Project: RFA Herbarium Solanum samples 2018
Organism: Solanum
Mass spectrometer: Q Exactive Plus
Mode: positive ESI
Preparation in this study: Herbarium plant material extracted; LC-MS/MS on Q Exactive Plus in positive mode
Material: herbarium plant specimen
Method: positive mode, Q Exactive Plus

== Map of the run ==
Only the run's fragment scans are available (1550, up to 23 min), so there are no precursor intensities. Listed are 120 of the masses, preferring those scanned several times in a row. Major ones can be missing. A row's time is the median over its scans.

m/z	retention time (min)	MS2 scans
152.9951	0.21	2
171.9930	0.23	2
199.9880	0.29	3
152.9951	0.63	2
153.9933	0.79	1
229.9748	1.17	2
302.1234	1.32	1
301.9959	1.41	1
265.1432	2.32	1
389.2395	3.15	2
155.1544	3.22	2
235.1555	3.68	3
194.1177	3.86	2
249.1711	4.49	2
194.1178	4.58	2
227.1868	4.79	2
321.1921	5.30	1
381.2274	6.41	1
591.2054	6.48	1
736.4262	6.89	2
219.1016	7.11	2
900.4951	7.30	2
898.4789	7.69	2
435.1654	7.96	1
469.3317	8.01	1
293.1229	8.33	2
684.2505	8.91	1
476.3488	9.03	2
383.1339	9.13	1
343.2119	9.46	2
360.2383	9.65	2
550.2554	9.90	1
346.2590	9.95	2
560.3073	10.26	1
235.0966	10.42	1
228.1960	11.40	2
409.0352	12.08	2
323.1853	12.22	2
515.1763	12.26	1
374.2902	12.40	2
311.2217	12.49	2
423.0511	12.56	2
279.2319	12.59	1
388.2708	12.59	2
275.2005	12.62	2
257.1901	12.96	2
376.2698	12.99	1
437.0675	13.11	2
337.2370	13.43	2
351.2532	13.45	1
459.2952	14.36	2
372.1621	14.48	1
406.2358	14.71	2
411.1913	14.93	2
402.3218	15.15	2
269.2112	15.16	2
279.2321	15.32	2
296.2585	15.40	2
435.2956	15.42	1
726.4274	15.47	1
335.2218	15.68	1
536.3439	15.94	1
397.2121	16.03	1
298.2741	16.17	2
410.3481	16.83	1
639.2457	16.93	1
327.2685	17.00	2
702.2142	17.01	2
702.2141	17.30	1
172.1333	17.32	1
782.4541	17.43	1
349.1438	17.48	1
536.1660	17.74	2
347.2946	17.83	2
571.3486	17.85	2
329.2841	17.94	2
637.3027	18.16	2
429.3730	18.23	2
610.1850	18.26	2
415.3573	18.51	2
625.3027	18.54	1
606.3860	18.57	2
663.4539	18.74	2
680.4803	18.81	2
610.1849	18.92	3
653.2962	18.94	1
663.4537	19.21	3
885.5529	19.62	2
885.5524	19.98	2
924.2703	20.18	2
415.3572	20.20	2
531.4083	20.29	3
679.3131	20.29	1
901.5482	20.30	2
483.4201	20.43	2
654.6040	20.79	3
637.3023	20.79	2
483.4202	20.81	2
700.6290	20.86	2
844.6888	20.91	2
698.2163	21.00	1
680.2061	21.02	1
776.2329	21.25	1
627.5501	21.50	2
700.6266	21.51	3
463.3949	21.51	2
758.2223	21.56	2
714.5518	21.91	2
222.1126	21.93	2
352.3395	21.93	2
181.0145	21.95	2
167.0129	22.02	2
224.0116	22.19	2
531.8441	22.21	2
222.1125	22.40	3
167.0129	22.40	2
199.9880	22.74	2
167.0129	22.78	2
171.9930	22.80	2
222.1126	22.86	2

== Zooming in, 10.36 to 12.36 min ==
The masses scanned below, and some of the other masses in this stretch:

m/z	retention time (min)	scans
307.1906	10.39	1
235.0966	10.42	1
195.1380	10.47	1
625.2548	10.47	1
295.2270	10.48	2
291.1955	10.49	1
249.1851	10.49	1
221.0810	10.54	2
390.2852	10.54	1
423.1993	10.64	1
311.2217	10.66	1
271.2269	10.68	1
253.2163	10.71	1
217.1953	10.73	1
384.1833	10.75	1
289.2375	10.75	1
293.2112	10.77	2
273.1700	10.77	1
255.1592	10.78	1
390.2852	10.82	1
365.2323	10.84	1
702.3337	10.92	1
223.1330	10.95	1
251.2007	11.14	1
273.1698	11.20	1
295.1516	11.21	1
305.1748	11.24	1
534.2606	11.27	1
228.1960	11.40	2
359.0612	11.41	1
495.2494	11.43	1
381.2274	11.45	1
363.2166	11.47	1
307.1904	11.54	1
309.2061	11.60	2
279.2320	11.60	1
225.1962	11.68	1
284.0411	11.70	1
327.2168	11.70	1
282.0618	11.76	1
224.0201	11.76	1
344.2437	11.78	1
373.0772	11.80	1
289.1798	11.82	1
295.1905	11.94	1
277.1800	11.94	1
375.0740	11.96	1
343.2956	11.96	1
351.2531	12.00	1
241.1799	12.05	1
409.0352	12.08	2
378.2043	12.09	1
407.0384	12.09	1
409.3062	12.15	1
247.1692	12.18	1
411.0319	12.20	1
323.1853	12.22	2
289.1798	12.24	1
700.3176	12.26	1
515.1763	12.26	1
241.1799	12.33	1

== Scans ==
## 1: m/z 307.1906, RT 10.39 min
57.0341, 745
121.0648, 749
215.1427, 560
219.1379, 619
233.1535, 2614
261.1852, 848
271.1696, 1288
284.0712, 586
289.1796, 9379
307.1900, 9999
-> The ion is C18H27O4+. Estimated probability 0.99.
Annotated peaks: m/z 307.1900 C18H27O4+ (precursor); m/z 289.1796 C18H25O3+ loss of H2O; m/z 271.1696 C18H23O2+ loss of 2 H2O; m/z 261.1852 C17H25O2+ loss of CH2O2; m/z 233.1535 C15H21O2+ loss of C3H6O2; m/z 219.1379 C14H19O2+ loss of C4H8O2; m/z 215.1427 C15H19O+ loss of C3H8O3; m/z 121.0648 C8H9O+; m/z 57.0341 C3H5O+

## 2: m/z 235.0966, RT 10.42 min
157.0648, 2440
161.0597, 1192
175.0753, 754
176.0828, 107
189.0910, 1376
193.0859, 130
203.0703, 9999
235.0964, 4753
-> The ion is C13H15O4+. Estimated probability 0.99.
Annotated peaks: m/z 235.0964 C13H15O4+ (precursor); m/z 203.0703 C12H11O3+ loss of CH4O; m/z 189.0910 C12H13O2+ loss of CH2O2; m/z 175.0753 C11H11O2+ loss of C2H4O2; m/z 161.0597 C10H9O2+ loss of C3H6O2; m/z 157.0648 C11H9O+ loss of C2H6O3

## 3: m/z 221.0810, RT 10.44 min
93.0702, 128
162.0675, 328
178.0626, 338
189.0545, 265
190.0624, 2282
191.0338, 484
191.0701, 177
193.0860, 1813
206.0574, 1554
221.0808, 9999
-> [M+H-H2O]+, C12H14O5, COc1cc(C=CC(=O)O)cc(OC)c1OC, 3,4,5-Trimethoxycinnamic acid [level 2]. Belongs to Cinnamic acids and derivatives.
Annotated peaks: m/z 221.0808 C12H13O4+ (precursor); m/z 206.0574 C11H10O4+•; m/z 193.0860 C11H13O3+ loss of CO; m/z 191.0701 C11H11O3+ loss of CH2O; m/z 191.0338 C10H7O4+ loss of C2H6; m/z 190.0624 C11H10O3+•; m/z 189.0545 C11H9O3+ loss of CH4O; m/z 178.0626 C10H10O3+•; m/z 162.0675 C10H10O2+•

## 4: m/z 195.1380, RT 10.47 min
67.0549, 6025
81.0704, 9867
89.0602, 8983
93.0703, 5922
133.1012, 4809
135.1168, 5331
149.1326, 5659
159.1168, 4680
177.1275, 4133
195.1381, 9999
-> The ion is C12H19O2+. Estimated probability 1.00.
Annotated peaks: m/z 195.1381 C12H19O2+ (precursor); m/z 177.1275 C12H17O+ loss of H2O; m/z 159.1168 C12H15+ loss of 2 H2O; m/z 149.1326 C11H17+ loss of CH2O2; m/z 135.1168 C10H15+ loss of C2H4O2; m/z 133.1012 C10H13+ loss of C2H6O2; m/z 93.0703 C7H9+; m/z 81.0704 C6H9+; m/z 67.0549 C5H7+

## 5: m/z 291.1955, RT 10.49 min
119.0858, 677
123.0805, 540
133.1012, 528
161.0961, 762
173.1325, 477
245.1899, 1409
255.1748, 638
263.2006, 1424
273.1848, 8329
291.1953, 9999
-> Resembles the [M+H]+ spectrum of Terrecyclic Acid (C=C1C(=O)CC2C3CCC(C(=O)O)C12CC3(C)C, m/z 249.1485); the precursor differs by +C3H6. Formula C18H26O3, [M+H]+. The formula is firmer than the structure.
Annotated peaks: m/z 291.1953 C18H27O3+ (precursor); m/z 273.1848 C18H25O2+ loss of H2O; m/z 263.2006 C17H27O2+ loss of CO; m/z 255.1748 C18H23O+ loss of 2 H2O; m/z 245.1899 C17H25O+ loss of CH2O2; m/z 173.1325 C13H17+; m/z 161.0961 C11H13O+; m/z 133.1012 C10H13+; m/z 123.0805 C8H11O+; m/z 119.0858 C9H11+

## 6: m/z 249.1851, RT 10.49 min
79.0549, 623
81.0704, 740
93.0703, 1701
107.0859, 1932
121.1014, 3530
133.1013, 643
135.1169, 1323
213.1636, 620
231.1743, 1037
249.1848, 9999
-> The ion is C16H25O2+. Estimated probability 1.00.
Annotated peaks: m/z 249.1848 C16H25O2+ (precursor); m/z 231.1743 C16H23O+ loss of H2O; m/z 213.1636 C16H21+ loss of 2 H2O; m/z 135.1169 C10H15+; m/z 133.1013 C10H13+; m/z 121.1014 C9H13+; m/z 107.0859 C8H11+; m/z 93.0703 C7H9+; m/z 81.0704 C6H9+; m/z 79.0549 C6H7+

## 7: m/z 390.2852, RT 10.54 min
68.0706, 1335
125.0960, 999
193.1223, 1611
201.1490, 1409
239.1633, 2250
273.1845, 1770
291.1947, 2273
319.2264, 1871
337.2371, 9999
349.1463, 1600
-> Ion C20H40NO6+, likely [M+NH4]+ of C20H36O6; structure open. Estimated probability 0.94.
Annotated peaks: m/z 337.2371 C20H33O4+ loss of 2 H2O + NH3; m/z 319.2264 C20H31O3+; m/z 291.1947 C18H27O3+; m/z 273.1845 C18H25O2+; m/z 201.1490 C11H21O3+; m/z 193.1223 C12H17O2+; m/z 125.0960 C8H13O+

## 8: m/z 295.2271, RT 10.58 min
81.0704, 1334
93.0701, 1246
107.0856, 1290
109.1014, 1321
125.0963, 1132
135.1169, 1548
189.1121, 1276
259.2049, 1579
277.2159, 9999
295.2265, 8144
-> The ion is C18H31O3+. Estimated probability 1.00.
Annotated peaks: m/z 295.2265 C18H31O3+ (precursor); m/z 277.2159 C18H29O2+ loss of H2O; m/z 259.2049 C18H27O+ loss of 2 H2O; m/z 135.1169 C10H15+; m/z 125.0963 C8H13O+; m/z 109.1014 C8H13+; m/z 107.0856 C8H11+; m/z 93.0701 C7H9+; m/z 81.0704 C6H9+

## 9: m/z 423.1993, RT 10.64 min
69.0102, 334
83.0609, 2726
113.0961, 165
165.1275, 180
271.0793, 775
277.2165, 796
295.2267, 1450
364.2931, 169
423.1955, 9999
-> Small ions: 165.1275 C11H17O+, 113.0961 C7H13O+, 83.0609 C4H7N2+.

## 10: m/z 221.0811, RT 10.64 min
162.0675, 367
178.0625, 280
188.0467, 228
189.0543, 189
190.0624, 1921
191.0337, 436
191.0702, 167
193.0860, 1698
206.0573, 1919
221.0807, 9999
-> Level 2: 3,4,5-Trimethoxycinnamic acid | C12H14O5 | [M+H-H2O]+ | COc1cc(C=CC(=O)O)cc(OC)c1OC.
Annotated peaks: m/z 221.0807 C12H13O4+ (precursor); m/z 206.0573 C11H10O4+•; m/z 193.0860 C11H13O3+ loss of CO; m/z 191.0702 C11H11O3+ loss of CH2O; m/z 191.0337 C10H7O4+ loss of C2H6; m/z 190.0624 C11H10O3+•; m/z 189.0543 C11H9O3+ loss of CH4O; m/z 188.0467 C11H8O3+•; m/z 178.0625 C10H10O3+•; m/z 162.0675 C10H10O2+•

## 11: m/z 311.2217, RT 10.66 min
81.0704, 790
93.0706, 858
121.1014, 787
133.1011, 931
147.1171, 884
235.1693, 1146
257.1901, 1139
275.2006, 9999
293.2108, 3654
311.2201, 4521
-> The ion is C18H31O4+. Estimated probability 1.00. Class: Fatty Acyls.
Annotated peaks: m/z 311.2201 C18H31O4+ (precursor); m/z 293.2108 C18H29O3+ loss of H2O; m/z 275.2006 C18H27O2+ loss of 2 H2O; m/z 257.1901 C18H25O+ loss of 3 H2O; m/z 235.1693 C15H23O2+ loss of C3H8O2; m/z 147.1171 C11H15+; m/z 133.1011 C10H13+; m/z 121.1014 C9H13+; m/z 93.0706 C7H9+; m/z 81.0704 C6H9+

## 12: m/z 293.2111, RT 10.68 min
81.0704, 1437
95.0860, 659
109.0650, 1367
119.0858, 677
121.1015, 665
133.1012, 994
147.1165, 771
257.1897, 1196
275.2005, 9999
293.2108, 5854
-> The ion is C18H29O3+. Estimated probability 1.00.
Annotated peaks: m/z 293.2108 C18H29O3+ (precursor); m/z 275.2005 C18H27O2+ loss of H2O; m/z 257.1897 C18H25O+ loss of 2 H2O; m/z 147.1165 C11H15+; m/z 133.1012 C10H13+; m/z 121.1015 C9H13+; m/z 119.0858 C9H11+; m/z 109.0650 C7H9O+; m/z 95.0860 C7H11+; m/z 81.0704 C6H9+

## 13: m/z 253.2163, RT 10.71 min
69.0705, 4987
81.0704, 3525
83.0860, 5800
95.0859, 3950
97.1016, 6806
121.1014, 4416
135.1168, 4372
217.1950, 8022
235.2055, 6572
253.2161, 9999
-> The ion is C16H29O2+. Estimated probability 1.00. Class: Fatty Acyls.
Annotated peaks: m/z 253.2161 C16H29O2+ (precursor); m/z 235.2055 C16H27O+ loss of H2O; m/z 217.1950 C16H25+ loss of 2 H2O; m/z 135.1168 C10H15+; m/z 121.1014 C9H13+; m/z 97.1016 C7H13+; m/z 95.0859 C7H11+; m/z 83.0860 C6H11+; m/z 81.0704 C6H9+; m/z 69.0705 C5H9+

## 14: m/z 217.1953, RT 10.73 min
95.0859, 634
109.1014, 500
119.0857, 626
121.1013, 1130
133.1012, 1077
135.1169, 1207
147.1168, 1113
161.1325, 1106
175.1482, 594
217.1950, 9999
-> The ion is C16H25+. Estimated probability 1.00.
Annotated peaks: m/z 217.1950 C16H25+ (precursor); m/z 175.1482 C13H19+ loss of C3H6; m/z 161.1325 C12H17+ loss of C4H8; m/z 147.1168 C11H15+ loss of C5H10; m/z 135.1169 C10H15+ loss of C6H10; m/z 133.1012 C10H13+ loss of C6H12; m/z 121.1013 C9H13+ loss of C7H12; m/z 119.0857 C9H11+ loss of C7H14; m/z 109.1014 C8H13+; m/z 95.0859 C7H11+

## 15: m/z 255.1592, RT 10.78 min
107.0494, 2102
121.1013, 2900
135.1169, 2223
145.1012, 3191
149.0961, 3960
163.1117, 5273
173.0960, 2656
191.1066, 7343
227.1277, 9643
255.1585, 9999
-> The ion is C14H23O4+. Estimated probability 1.00.
Annotated peaks: m/z 255.1585 C14H23O4+ (precursor); m/z 227.1277 C12H19O4+ loss of C2H4; m/z 191.1066 C12H15O2+; m/z 173.0960 C12H13O+; m/z 163.1117 C11H15O+ loss of C3H8O3; m/z 149.0961 C10H13O+; m/z 145.1012 C11H13+; m/z 135.1169 C10H15+; m/z 121.1013 C9H13+; m/z 107.0494 C7H7O+

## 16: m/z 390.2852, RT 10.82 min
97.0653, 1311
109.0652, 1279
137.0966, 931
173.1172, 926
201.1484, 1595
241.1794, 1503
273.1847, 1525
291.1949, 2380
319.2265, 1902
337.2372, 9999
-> Ion C20H40NO6+, likely [M+NH4]+ of C20H36O6; structure open. Estimated probability 0.96.
Annotated peaks: m/z 337.2372 C20H33O4+ loss of 2 H2O + NH3; m/z 319.2265 C20H31O3+; m/z 291.1949 C18H27O3+; m/z 273.1847 C18H25O2+; m/z 241.1794 C14H25O3+; m/z 201.1484 C11H21O3+; m/z 173.1172 C9H17O3+; m/z 137.0966 C9H13O+; m/z 109.0652 C7H9O+; m/z 97.0653 C6H9O+

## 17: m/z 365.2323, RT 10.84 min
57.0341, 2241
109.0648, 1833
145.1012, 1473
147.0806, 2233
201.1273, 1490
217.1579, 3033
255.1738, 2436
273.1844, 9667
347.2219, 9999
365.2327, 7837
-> The ion is C21H33O5+. Estimated probability 1.00.
Annotated peaks: m/z 365.2327 C21H33O5+ (precursor); m/z 347.2219 C21H31O4+ loss of H2O; m/z 273.1844 C18H25O2+ loss of C3H8O3; m/z 255.1738 C18H23O+; m/z 217.1579 C15H21O+; m/z 201.1273 C14H17O+; m/z 147.0806 C10H11O+; m/z 145.1012 C11H13+; m/z 109.0648 C7H9O+; m/z 57.0341 C3H5O+

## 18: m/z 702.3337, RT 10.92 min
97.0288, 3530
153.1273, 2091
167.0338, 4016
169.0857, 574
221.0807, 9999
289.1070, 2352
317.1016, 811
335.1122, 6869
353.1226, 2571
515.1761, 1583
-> Ranked ion formulas (unconfirmed): C33H52NO15+ 0.70. The first would be C33H48O15 as [M+NH4]+. Assuming C33H52NO15+: fragment formulas: 515.1761 C23H31O13+, 353.1226 C17H21O8+, 335.1122 C17H19O7+, 317.1016 C17H17O6+, 289.1070 C16H17O5+, 221.0807 C12H13O4+, 169.0857 C9H13O3+, 167.0338 C8H7O4+, 153.1273 C10H17O+, 97.0288 C5H5O2+.

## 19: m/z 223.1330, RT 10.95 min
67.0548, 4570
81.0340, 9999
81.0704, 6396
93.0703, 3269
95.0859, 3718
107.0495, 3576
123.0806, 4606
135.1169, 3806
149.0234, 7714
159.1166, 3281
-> The ion is C13H19O3+. Estimated probability 1.00.
Annotated peaks: m/z 159.1166 C12H15+ loss of CH2O2 + H2O; m/z 135.1169 C10H15+ loss of C3H4O3; m/z 123.0806 C8H11O+; m/z 107.0495 C7H7O+; m/z 95.0859 C7H11+; m/z 93.0703 C7H9+; m/z 81.0704 C6H9+; m/z 81.0340 C5H5O+; m/z 67.0548 C5H7+

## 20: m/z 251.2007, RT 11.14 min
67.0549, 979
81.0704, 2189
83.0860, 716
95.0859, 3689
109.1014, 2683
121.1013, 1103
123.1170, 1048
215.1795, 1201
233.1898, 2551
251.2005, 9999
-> The ion is C16H27O2+. Estimated probability 1.00. Class: Fatty Acyls.
Annotated peaks: m/z 251.2005 C16H27O2+ (precursor); m/z 233.1898 C16H25O+ loss of H2O; m/z 215.1795 C16H23+ loss of 2 H2O; m/z 123.1170 C9H15+; m/z 121.1013 C9H13+; m/z 109.1014 C8H13+; m/z 95.0859 C7H11+; m/z 83.0860 C6H11+; m/z 81.0704 C6H9+; m/z 67.0549 C5H7+

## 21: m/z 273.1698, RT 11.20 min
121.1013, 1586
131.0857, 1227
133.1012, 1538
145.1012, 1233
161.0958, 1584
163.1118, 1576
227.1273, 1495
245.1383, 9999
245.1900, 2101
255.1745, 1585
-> Ion C14H25O5+, likely [M+H]+ of C14H24O5; structure open. Estimated probability 0.85.
Annotated peaks: m/z 245.1383 C12H21O5+ loss of C2H4; m/z 227.1273 C12H19O4+ loss of C2H6O; m/z 163.1118 C11H15O+; m/z 161.0958 C11H13O+; m/z 145.1012 C11H13+; m/z 133.1012 C10H13+; m/z 131.0857 C10H11+; m/z 121.1013 C9H13+

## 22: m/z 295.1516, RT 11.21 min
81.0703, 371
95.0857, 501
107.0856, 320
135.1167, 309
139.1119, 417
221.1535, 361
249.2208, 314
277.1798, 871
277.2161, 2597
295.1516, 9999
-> Appears at about the same time as scan 21, and the two masses fit one molecule, C14H24O5, as [M+H]+ there and [M+Na]+ here. So this ion is probably C14H24NaO5+.

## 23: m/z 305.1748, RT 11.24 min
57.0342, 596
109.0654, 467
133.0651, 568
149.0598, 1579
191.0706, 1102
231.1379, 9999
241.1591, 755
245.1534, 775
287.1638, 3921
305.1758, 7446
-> The ion is C18H25O4+. Estimated probability 1.00.
Annotated peaks: m/z 305.1758 C18H25O4+ (precursor); m/z 287.1638 C18H23O3+ loss of H2O; m/z 245.1534 C16H21O2+ loss of C2H4O2; m/z 241.1591 C17H21O+ loss of CH2O2 + H2O; m/z 231.1379 C15H19O2+ loss of C3H6O2; m/z 191.0706 C11H11O3+; m/z 149.0598 C9H9O2+; m/z 133.0651 C9H9O+; m/z 109.0654 C7H9O+; m/z 57.0342 C3H5O+

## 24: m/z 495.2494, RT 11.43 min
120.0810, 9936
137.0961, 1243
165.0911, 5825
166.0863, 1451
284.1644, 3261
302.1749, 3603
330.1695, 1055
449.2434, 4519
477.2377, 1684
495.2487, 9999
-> The ion is C28H35N2O6+. Estimated probability 0.98. Class: Carboxylic acids and derivatives.
Annotated peaks: m/z 495.2487 C28H35N2O6+ (precursor); m/z 477.2377 C28H33N2O5+ loss of H2O; m/z 449.2434 C27H33N2O4+ loss of CH2O2; m/z 330.1695 C19H24NO4+; m/z 302.1749 C18H24NO3+; m/z 284.1644 C18H22NO2+; m/z 166.0863 C9H12NO2+; m/z 165.0911 C10H13O2+; m/z 137.0961 C9H13O+; m/z 120.0810 C8H10N+

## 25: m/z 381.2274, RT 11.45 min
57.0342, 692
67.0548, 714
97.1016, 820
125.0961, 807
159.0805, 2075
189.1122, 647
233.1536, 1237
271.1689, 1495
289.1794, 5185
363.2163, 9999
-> A weak lead: MG 18:5;O2, C21H32O6, [M+H]+. Estimated probability 0.59.
Annotated peaks: m/z 363.2163 C21H31O5+ loss of H2O; m/z 289.1794 C18H25O3+ loss of C3H8O3; m/z 271.1689 C18H23O2+; m/z 233.1536 C15H21O2+; m/z 189.1122 C9H17O4+; m/z 159.0805 C11H11O+; m/z 125.0961 C8H13O+; m/z 97.1016 C7H13+; m/z 67.0548 C5H7+; m/z 57.0342 C3H5O+

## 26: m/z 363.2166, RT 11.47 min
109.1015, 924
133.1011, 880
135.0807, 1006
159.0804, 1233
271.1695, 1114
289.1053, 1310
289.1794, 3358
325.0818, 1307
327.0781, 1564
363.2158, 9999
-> Elutes with scan 25, and together they fit one molecule, C21H32O6, as [M+H]+ there and [M+H-H2O]+ here. That would make the ion C21H31O5+.
Annotated peaks: m/z 363.2158 C21H31O5+ (precursor); m/z 289.1794 C18H25O3+ loss of C3H6O2; m/z 271.1695 C18H23O2+ loss of C3H8O3; m/z 159.0804 C11H11O+; m/z 135.0807 C9H11O+; m/z 133.1011 C10H13+; m/z 109.1015 C8H13+

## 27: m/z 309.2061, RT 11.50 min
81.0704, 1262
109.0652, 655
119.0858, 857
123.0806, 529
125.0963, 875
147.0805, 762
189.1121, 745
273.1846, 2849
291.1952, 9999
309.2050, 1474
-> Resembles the [M+H-2H2O]+ spectrum of FA 18:2;O3 (m/z 293.2111); the precursor differs by +O. Ion formula C18H29O4+. The scaffold is a hypothesis.
Annotated peaks: m/z 309.2050 C18H29O4+ (precursor); m/z 291.1952 C18H27O3+ loss of H2O; m/z 273.1846 C18H25O2+ loss of 2 H2O; m/z 189.1121 C9H17O4+; m/z 147.0805 C10H11O+; m/z 125.0963 C8H13O+; m/z 123.0806 C8H11O+; m/z 119.0858 C9H11+; m/z 109.0652 C7H9O+; m/z 81.0704 C6H9+

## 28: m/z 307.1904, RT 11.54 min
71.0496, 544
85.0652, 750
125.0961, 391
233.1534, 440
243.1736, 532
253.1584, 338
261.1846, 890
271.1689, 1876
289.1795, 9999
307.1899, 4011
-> The ion is C18H27O4+. Estimated probability 0.99.
Annotated peaks: m/z 307.1899 C18H27O4+ (precursor); m/z 289.1795 C18H25O3+ loss of H2O; m/z 271.1689 C18H23O2+ loss of 2 H2O; m/z 261.1846 C17H25O2+ loss of CH2O2; m/z 243.1736 C17H23O+ loss of CH2O2 + H2O; m/z 233.1534 C15H21O2+ loss of C3H6O2; m/z 85.0652 C5H9O+; m/z 71.0496 C4H7O+

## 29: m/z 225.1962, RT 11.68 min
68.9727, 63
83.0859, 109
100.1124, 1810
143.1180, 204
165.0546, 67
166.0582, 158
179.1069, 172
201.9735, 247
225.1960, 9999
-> [M+H]+ of C13H24N2O: Dicyclohexylurea, O=C(NC1CCCCC1)NC1CCCCC1. Estimated probability 0.95. Class: Organic carbonic acids and derivatives.
Annotated peaks: m/z 225.1960 C13H25N2O+ (precursor); m/z 143.1180 C7H15N2O+ (piece *NC(=O)NC1CCCCC1); m/z 100.1124 C6H14N+ (piece *NC1CCCCC1); m/z 83.0859 C6H11+ (piece *C1CCCCC1)
Chance of each structure for C13H24N2O [M+H]+: 0.95 Dicyclohexylurea, O=C(NC1CCCCC1)NC1CCCCC1; 0.05 other

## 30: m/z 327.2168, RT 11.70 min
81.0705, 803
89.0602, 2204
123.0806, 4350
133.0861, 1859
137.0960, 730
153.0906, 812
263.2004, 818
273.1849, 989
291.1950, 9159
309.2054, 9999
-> The ion is C18H31O5+. Estimated probability 1.00.
Annotated peaks: m/z 309.2054 C18H29O4+ loss of H2O; m/z 291.1950 C18H27O3+ loss of 2 H2O; m/z 273.1849 C18H25O2+ loss of 3 H2O; m/z 263.2004 C17H27O2+ loss of CH2O2 + H2O; m/z 153.0906 C9H13O2+; m/z 137.0960 C9H13O+; m/z 123.0806 C8H11O+; m/z 81.0705 C6H9+

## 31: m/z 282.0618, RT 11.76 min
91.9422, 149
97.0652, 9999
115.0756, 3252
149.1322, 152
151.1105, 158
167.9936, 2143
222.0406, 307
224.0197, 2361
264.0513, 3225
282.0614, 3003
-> Ion C13H16NO2S2+, likely [M+H]+ of C13H15NO2S2; structure open. Estimated probability 0.91. Class: Benzothiazoles.
Annotated peaks: m/z 282.0614 C13H16NO2S2+ (precursor); m/z 264.0513 C13H14NOS2+ loss of H2O; m/z 224.0197 C10H10NOS2+ loss of C3H6O; m/z 167.9936 C7H6NS2+; m/z 115.0756 C6H11O2+; m/z 97.0652 C6H9O+
Chance of each structure for C13H15NO2S2 [M+H]+: 0.07 CC(=O)CC(O)CCSc1nc2ccccc2s1 (in silico); 0.05 CC(=O)CC(C)(O)CSc1nc2ccccc2s1 (in silico); 0.88 other

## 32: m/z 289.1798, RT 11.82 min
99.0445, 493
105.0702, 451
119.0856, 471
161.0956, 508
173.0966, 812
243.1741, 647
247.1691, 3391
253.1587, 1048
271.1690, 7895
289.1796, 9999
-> The ion is C18H25O3+. Estimated probability 0.99.
Annotated peaks: m/z 289.1796 C18H25O3+ (precursor); m/z 271.1690 C18H23O2+ loss of H2O; m/z 253.1587 C18H21O+ loss of 2 H2O; m/z 247.1691 C16H23O2+ loss of C2H2O; m/z 243.1741 C17H23O+ loss of CH2O2; m/z 173.0966 C12H13O+; m/z 161.0956 C11H13O+; m/z 119.0856 C9H11+; m/z 105.0702 C8H9+; m/z 99.0445 C5H7O2+
Chance of each structure for C18H26O4 [M+H-H2O]+: 0.06 CCC(O)C=CC1C=CC(=O)C1CC=CCCCCC(=O)O; 0.05 CCC1C=CC(=O)C1C=CC(O)CC=CCCCCC(=O)O; 0.03 CCC(O)C=CC1C(=O)C=CC1CC=CCCCCC(=O)O; 0.86 other

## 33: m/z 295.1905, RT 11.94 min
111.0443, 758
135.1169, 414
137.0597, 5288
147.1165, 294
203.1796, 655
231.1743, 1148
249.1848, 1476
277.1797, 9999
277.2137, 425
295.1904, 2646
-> Ion C17H27O4+, likely [M+H]+ of C17H26O4; structure open. Estimated probability 0.84.
Annotated peaks: m/z 295.1904 C17H27O4+ (precursor); m/z 277.1797 C17H25O3+ loss of H2O; m/z 249.1848 C16H25O2+ loss of CH2O2; m/z 231.1743 C16H23O+ loss of CH2O2 + H2O; m/z 203.1796 C15H23+ loss of C2H4O4; m/z 137.0597 C8H9O2+; m/z 135.1169 C10H15+; m/z 111.0443 C6H7O2+

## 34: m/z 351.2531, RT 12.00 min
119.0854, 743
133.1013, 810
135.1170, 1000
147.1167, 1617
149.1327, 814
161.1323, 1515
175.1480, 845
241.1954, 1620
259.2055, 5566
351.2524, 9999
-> The ion is C21H35O4+. Estimated probability 1.00.
Annotated peaks: m/z 351.2524 C21H35O4+ (precursor); m/z 259.2055 C18H27O+ loss of C3H8O3; m/z 241.1954 C18H25+; m/z 175.1480 C13H19+; m/z 161.1323 C12H17+; m/z 149.1327 C11H17+; m/z 147.1167 C11H15+; m/z 135.1170 C10H15+; m/z 133.1013 C10H13+; m/z 119.0854 C9H11+

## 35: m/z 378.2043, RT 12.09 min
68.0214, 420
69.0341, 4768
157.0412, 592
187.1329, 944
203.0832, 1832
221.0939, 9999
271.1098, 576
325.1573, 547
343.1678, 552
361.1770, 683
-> Tentative composition C18H33ClNO5+. Another ion of the same compound would help confirm this. Estimated probability 0.56.
Annotated peaks: m/z 361.1770 C18H30ClO5+ loss of NH3; m/z 343.1678 C18H28ClO4+ loss of H2O + NH3; m/z 325.1573 C18H26ClO3+ loss of 2 H2O + NH3; m/z 221.0939 C10H18ClO3+; m/z 203.0832 C10H16ClO2+; m/z 187.1329 C10H19O3+; m/z 157.0412 C8H10ClO+; m/z 69.0341 C4H5O+

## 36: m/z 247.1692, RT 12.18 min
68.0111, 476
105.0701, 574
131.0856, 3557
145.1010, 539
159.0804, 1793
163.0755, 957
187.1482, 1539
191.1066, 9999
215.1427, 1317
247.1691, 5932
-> The ion is C16H23O2+. Estimated probability 1.00.
Annotated peaks: m/z 247.1691 C16H23O2+ (precursor); m/z 215.1427 C15H19O+ loss of CH4O; m/z 191.1066 C12H15O2+ loss of C4H8; m/z 187.1482 C14H19+ loss of C2H4O2; m/z 163.0755 C10H11O2+ loss of C6H12; m/z 159.0804 C11H11O+ loss of C5H12O; m/z 145.1010 C11H13+; m/z 131.0856 C10H11+; m/z 105.0701 C8H9+

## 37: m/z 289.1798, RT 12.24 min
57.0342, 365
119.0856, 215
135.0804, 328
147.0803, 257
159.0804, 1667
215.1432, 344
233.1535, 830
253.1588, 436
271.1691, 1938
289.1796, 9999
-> The ion is C18H25O3+. Estimated probability 1.00.
Annotated peaks: m/z 289.1796 C18H25O3+ (precursor); m/z 271.1691 C18H23O2+ loss of H2O; m/z 253.1588 C18H21O+ loss of 2 H2O; m/z 233.1535 C15H21O2+ loss of C3H4O; m/z 215.1432 C15H19O+ loss of C3H6O2; m/z 159.0804 C11H11O+; m/z 147.0803 C10H11O+; m/z 135.0804 C9H11O+; m/z 119.0856 C9H11+; m/z 57.0342 C3H5O+

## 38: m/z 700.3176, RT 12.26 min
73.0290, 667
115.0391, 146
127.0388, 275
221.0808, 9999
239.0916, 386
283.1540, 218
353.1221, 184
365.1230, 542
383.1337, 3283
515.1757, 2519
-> Ranked ion formulas (unconfirmed): C33H50NO15+ 0.73. The first would be C33H46O15 as [M+NH4]+. Assuming C33H50NO15+: fragment formulas: 515.1757 C23H31O13+, 383.1337 C18H23O9+, 365.1230 C18H21O8+, 221.0808 C12H13O4+, 73.0290 C3H5O2+.

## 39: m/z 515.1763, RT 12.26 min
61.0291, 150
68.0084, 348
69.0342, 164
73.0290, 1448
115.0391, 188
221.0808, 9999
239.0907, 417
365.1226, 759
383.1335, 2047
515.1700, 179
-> The ion is C23H31O13+. Estimated probability 0.97. Class: Cinnamic acids and derivatives.
Annotated peaks: m/z 383.1335 C18H23O9+; m/z 365.1226 C18H21O8+; m/z 239.0907 C12H15O5+; m/z 221.0808 C12H13O4+; m/z 73.0290 C3H5O2+

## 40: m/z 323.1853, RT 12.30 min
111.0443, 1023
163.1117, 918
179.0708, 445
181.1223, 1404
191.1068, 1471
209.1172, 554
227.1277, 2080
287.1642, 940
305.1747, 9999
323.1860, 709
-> Ion C18H27O5+, likely [M+H]+ of C18H26O5; structure open. Estimated probability 0.86.
Annotated peaks: m/z 323.1860 C18H27O5+ (precursor); m/z 305.1747 C18H25O4+ loss of H2O; m/z 287.1642 C18H23O3+ loss of 2 H2O; m/z 227.1277 C12H19O4+ loss of C6H8O; m/z 209.1172 C12H17O3+; m/z 191.1068 C12H15O2+; m/z 181.1223 C11H17O2+; m/z 179.0708 C10H11O3+; m/z 163.1117 C11H15O+; m/z 111.0443 C6H7O2+

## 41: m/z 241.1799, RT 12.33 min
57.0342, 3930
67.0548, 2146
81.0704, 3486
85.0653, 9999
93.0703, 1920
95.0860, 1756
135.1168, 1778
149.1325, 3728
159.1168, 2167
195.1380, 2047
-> The ion is C14H25O3+. Estimated probability 0.99. Class: Fatty Acyls.
Annotated peaks: m/z 195.1380 C12H19O2+ loss of C2H6O; m/z 159.1168 C12H15+; m/z 149.1325 C11H17+ loss of C3H8O3; m/z 135.1168 C10H15+; m/z 95.0860 C7H11+; m/z 93.0703 C7H9+; m/z 85.0653 C5H9O+; m/z 81.0704 C6H9+; m/z 67.0548 C5H7+; m/z 57.0342 C3H5O+

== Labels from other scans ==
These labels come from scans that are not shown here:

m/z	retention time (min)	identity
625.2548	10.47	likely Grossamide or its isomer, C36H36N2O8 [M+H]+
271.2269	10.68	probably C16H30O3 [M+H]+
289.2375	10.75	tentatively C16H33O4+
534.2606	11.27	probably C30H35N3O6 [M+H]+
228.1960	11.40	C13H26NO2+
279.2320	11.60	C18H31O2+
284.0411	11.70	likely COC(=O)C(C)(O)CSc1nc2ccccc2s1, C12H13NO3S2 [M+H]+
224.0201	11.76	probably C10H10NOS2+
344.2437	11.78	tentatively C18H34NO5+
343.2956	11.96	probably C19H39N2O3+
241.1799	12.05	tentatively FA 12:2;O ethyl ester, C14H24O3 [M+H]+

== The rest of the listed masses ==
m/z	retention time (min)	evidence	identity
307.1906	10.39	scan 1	C18H27O4+
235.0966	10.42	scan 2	C13H15O4+
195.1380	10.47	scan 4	C12H19O2+
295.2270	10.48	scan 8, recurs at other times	C18H31O3+ (perhaps background, or a peak's tail)
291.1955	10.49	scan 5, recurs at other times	probably C18H26O3 [M+H]+ (perhaps background, or a peak's tail)
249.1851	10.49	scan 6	C16H25O2+
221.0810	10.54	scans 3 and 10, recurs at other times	putatively 3,4,5-Trimethoxycinnamic acid, C12H14O5 [M+H-H2O]+ (perhaps background, or a peak's tail)
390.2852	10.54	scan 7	probably C20H36O6 [M+NH4]+
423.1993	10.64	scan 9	unknown
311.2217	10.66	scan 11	C18H31O4+
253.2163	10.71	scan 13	C16H29O2+
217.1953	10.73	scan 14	C16H25+
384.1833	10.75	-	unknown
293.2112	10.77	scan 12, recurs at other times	C18H29O3+ (perhaps background, or a peak's tail)
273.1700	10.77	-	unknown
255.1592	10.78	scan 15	C14H23O4+
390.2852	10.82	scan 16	probably C20H36O6 [M+NH4]+
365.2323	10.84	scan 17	C21H33O5+
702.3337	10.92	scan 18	unknown
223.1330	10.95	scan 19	C13H19O3+
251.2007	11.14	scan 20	C16H27O2+
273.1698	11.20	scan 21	probably C14H24O5 [M+H]+
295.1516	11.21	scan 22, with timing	probably [M+Na]+ of the molecule that gives 273.1698 (C14H24O5)
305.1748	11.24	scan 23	C18H25O4+
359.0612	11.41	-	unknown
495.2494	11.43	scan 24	C28H35N2O6+
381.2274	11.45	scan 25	tentatively MG 18:5;O2, C21H32O6 [M+H]+
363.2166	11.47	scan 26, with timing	probably [M+H-H2O]+ of the molecule that gives 381.2274 (tentatively MG 18:5;O2)
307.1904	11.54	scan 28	C18H27O4+
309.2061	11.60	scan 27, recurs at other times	C18H29O4+ (perhaps background, or a peak's tail)
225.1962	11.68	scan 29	Dicyclohexylurea, C13H24N2O [M+H]+, usually a lab contaminant
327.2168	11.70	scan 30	C18H31O5+
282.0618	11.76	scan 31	probably C13H15NO2S2 [M+H]+
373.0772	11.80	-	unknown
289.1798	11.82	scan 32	C18H25O3+
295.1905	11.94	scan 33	probably C17H26O4 [M+H]+
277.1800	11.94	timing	probably [M+H-H2O]+ of the molecule that gives 295.1905 (C17H26O4)
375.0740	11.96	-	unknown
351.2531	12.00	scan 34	C21H35O4+
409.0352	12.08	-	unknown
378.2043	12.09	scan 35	tentatively C18H33ClNO5+
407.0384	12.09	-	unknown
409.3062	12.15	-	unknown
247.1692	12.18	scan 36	C16H23O2+
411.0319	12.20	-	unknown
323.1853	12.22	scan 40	probably C18H26O5 [M+H]+
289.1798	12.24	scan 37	C18H25O3+
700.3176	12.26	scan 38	unknown
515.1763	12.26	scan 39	C23H31O13+
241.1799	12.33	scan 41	C14H25O3+

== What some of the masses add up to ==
- At 11.20 min, 2 masses probably come from one molecule, C14H24O5: 273.1698 [M+H]+ and 295.1516 [M+Na]+.
- At 11.45 min, 2 masses probably come from one molecule, tentatively MG 18:5;O2 (C21H32O6): 381.2274 [M+H]+ and 363.2166 [M+H-H2O]+.
- At 11.94 min, 2 masses probably come from one molecule, C17H26O4: 295.1905 [M+H]+ and 277.1800 [M+H-H2O]+.